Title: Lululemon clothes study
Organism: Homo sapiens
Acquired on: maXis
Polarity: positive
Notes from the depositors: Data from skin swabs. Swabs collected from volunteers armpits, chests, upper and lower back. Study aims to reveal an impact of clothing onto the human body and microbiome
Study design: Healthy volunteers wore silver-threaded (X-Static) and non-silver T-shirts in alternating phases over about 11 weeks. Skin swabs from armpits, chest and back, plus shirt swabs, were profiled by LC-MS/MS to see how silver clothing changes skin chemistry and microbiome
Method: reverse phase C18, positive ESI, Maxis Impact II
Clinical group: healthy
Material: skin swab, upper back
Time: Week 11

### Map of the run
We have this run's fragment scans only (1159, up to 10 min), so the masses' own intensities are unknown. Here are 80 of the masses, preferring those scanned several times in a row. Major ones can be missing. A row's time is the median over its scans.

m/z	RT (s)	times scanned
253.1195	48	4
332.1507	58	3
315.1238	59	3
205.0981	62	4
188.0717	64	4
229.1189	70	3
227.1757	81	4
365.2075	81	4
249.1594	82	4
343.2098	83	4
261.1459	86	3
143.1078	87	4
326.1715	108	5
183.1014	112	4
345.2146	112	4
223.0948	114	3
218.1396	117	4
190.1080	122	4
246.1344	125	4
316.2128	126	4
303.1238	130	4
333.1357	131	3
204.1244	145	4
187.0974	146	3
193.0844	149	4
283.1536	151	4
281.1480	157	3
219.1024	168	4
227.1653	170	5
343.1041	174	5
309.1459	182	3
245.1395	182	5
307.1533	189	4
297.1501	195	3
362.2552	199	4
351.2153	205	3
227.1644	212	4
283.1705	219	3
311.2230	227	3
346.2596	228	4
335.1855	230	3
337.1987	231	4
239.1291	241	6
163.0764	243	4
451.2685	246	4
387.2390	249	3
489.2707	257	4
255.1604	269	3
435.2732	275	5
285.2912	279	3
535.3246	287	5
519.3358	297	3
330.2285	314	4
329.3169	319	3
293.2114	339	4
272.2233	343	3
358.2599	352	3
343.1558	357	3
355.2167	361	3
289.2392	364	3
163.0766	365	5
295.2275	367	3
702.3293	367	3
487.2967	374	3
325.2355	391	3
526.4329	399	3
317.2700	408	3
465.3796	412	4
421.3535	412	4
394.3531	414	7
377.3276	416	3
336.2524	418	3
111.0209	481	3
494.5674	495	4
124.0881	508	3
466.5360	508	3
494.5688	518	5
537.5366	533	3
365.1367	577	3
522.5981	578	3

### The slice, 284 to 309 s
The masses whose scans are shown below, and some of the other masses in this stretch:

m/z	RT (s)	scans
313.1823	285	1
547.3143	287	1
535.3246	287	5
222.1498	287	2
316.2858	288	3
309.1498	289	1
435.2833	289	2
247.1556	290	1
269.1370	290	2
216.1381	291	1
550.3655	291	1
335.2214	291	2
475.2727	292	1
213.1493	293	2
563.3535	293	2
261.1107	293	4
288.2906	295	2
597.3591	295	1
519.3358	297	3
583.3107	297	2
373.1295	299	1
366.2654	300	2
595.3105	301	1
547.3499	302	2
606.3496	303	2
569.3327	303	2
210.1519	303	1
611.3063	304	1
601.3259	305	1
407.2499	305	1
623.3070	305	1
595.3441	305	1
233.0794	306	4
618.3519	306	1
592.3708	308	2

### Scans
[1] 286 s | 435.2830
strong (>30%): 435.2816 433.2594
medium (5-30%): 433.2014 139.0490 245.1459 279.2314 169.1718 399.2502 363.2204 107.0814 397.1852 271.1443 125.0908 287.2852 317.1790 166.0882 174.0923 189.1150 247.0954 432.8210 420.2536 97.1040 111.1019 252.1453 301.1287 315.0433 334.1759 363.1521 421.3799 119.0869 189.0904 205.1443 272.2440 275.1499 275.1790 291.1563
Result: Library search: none. No confident formula. Small ions: 169.1718 C10H21N2+.

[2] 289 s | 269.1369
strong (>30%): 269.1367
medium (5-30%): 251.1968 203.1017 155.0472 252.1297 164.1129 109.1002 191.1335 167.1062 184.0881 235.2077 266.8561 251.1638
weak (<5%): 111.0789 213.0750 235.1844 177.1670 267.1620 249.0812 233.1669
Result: Ion formula C12H22NaO5+; adduct and structure open. Another ion of the same compound would help confirm this.

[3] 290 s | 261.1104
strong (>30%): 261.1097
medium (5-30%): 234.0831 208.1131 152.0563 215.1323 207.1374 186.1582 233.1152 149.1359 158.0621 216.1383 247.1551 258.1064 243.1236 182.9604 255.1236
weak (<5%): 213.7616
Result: Tentative composition C13H18NaO4+. Another ion of the same compound would help confirm this. Much of the strong signal is not assigned to this ion.

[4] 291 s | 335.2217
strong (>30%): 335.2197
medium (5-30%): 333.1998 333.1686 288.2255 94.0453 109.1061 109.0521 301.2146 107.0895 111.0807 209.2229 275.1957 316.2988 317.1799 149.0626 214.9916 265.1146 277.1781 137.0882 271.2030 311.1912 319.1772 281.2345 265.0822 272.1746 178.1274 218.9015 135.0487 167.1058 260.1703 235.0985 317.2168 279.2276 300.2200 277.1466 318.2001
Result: Tentative composition C20H31O4+. This scan alone may not settle the call. Much of the strong signal is not assigned to this ion.

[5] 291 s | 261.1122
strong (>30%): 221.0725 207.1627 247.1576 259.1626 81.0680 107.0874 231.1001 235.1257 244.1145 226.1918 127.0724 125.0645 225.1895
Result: Tentative composition C13H18NaO4+. Another ion of the same compound would help confirm this.

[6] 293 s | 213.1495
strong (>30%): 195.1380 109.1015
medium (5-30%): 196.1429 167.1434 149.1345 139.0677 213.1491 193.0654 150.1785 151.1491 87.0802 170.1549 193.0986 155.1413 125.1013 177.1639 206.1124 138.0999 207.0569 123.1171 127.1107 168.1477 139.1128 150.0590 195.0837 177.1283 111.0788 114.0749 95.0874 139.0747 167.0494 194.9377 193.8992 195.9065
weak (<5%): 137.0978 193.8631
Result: Tentative composition C12H21O3+.
Peak assignments: m/z 213.1491 C12H21O3+ (precursor); m/z 195.1380 C12H19O2+ loss of H2O; m/z 177.1283 C12H17O+ loss of 2 H2O; m/z 167.1434 C11H19O+ loss of CH2O2; m/z 155.1413 C10H19O+ loss of C2H2O2; m/z 151.1491 C11H19+ loss of CH2O3; m/z 149.1345 C11H17+ loss of CH2O2 + H2O; m/z 139.1128 C9H15O+ loss of C3H6O2; m/z 139.0747 C8H11O2+ loss of C4H10O; m/z 137.0978 C9H13O+ loss of C3H8O2; m/z 127.1107 C8H15O+ loss of C4H6O2; m/z 123.1171 C9H15+ loss of C3H6O3; m/z 111.0788 C7H11O+ loss of C5H10O2; m/z 109.1015 C8H13+ loss of C4H8O3; m/z 95.0874 C7H11+ loss of C5H10O3; m/z 87.0802 C5H11O+ loss of C7H10O2

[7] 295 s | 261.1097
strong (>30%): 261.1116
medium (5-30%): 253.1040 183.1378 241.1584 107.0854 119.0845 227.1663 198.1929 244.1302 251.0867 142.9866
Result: Tentative composition C13H18NaO4+. Another ion of the same compound would help confirm this.

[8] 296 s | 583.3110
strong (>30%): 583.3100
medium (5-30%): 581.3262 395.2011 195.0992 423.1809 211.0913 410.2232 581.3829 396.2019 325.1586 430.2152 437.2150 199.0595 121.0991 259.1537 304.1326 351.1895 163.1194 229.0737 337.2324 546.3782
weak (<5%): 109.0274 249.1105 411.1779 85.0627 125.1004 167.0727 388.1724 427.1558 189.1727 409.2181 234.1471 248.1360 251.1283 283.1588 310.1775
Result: Tentative composition C28H48NaO11+. Another ion of the same compound would help confirm this.
Peak assignments: m/z 583.3100 C28H48NaO11+ (precursor); m/z 437.2150 C21H34NaO8+ loss of C7H14O3; m/z 427.1558 C18H28NaO10+ loss of C10H20O; m/z 423.1809 C16H32NaO11+ loss of C12H16; m/z 395.2011 C19H32NaO7+ loss of C9H16O4; m/z 337.2324 C18H34NaO4+; m/z 325.1586 C15H26NaO6+; m/z 195.0992 C9H16NaO3+

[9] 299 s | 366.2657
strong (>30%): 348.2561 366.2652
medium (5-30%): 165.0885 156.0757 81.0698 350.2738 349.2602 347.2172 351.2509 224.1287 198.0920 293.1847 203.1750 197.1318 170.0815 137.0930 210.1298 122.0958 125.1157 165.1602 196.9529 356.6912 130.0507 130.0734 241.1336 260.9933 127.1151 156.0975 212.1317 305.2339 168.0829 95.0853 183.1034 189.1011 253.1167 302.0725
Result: Tentative composition C21H36NO4+. This scan alone may not settle the call.

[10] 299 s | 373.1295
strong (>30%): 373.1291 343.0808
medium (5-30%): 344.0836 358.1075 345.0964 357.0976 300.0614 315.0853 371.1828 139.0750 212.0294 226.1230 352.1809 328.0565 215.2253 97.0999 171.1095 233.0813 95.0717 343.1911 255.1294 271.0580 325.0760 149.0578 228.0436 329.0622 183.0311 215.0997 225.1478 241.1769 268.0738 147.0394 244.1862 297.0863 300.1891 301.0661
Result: Tentative composition C20H21O7+.

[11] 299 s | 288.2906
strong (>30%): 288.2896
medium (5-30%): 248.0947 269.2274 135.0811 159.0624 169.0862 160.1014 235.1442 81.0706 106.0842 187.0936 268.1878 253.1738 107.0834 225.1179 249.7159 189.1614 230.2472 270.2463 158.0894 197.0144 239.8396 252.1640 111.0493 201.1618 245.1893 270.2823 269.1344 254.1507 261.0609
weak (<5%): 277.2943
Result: Tentative composition C17H38NO2+. This scan alone may not settle the call. Much of the strong signal is not assigned to this ion.

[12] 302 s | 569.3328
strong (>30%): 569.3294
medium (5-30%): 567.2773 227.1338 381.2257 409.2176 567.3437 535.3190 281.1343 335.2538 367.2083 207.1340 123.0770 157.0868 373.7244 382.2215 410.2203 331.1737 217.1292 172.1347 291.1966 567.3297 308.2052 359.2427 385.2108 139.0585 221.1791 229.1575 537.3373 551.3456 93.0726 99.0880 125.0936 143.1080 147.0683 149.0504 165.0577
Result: Tentative composition C28H50NaO10+. Another ion of the same compound would help confirm this.

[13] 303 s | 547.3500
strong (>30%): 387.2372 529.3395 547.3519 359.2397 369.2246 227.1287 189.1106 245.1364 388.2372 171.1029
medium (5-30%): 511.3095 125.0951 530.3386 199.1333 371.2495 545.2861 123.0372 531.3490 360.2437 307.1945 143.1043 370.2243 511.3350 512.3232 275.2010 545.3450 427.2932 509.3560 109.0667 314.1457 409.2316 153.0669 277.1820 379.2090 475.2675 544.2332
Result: Tentative composition C28H51O10+.
Peak assignments: m/z 529.3395 C28H49O9+ loss of H2O; m/z 427.2932 C20H43O9+ loss of C8H8O; m/z 387.2372 C20H35O7+ loss of C8H16O3; m/z 369.2246 C20H33O6+ loss of C8H18O4; m/z 359.2397 C19H35O6+ loss of C9H16O4; m/z 277.1820 C17H25O3+; m/z 275.2010 C18H27O2+; m/z 245.1364 C12H21O5+; m/z 227.1287 C12H19O4+; m/z 199.1333 C11H19O3+; m/z 189.1106 C9H17O4+; m/z 171.1029 C9H15O3+; m/z 125.0951 C8H13O+; m/z 109.0667 C7H9O+

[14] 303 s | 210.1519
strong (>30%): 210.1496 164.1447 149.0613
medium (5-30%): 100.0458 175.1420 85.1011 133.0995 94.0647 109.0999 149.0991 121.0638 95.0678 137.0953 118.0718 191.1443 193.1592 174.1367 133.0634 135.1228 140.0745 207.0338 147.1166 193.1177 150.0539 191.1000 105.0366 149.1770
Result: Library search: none. No confident formula. Small ions: 164.1447 C11H18N+.

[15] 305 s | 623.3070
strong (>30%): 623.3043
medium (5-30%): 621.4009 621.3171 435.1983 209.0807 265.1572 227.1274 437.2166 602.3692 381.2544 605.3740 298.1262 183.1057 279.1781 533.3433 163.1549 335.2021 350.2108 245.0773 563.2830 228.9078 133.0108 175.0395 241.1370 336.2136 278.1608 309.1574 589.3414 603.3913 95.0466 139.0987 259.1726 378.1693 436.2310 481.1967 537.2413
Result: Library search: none. No confident formula. Mass differences fit C2H4O2 to 563.2830. Small ions: 163.1549 C6H19N4O+.

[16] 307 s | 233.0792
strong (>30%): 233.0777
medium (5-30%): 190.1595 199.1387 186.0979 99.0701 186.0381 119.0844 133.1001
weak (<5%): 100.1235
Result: Tentative composition C11H14NaO4+. This scan alone may not settle the call.

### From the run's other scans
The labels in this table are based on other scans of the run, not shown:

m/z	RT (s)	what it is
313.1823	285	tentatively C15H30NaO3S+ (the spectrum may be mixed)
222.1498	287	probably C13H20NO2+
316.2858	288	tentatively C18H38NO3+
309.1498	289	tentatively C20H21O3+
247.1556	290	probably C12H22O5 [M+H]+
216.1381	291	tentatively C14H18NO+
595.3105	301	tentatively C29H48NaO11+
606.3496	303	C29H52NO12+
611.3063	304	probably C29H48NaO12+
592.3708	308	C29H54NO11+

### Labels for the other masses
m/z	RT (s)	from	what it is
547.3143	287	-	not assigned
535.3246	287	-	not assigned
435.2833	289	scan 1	not assigned
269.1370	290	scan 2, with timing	probably [M+Na]+ of the molecule that gives 247.1556 (C12H22O5)
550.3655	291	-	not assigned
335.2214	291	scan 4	tentatively C20H31O4+ (the spectrum may be mixed)
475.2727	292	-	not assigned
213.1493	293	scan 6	tentatively C12H21O3+
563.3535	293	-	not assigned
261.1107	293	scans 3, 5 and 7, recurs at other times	tentatively C13H18NaO4+ (the spectrum may be mixed) (perhaps background, or a peak's tail)
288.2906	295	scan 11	tentatively C17H38NO2+ (the spectrum may be mixed)
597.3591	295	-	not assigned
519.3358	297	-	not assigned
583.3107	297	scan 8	tentatively C28H48NaO11+
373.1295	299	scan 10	tentatively C20H21O7+
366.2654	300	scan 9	tentatively C21H36NO4+
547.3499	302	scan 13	tentatively C28H51O10+
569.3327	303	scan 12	tentatively C28H50NaO10+
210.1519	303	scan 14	not assigned
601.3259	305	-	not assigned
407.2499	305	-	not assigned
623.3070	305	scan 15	not assigned
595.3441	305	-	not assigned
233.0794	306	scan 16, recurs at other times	tentatively C11H14NaO4+ (perhaps background, or a peak's tail)
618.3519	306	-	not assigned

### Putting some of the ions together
- At 290 s, 2 masses probably come from one molecule, C12H22O5: 247.1556 [M+H]+ and 269.1370 [M+Na]+.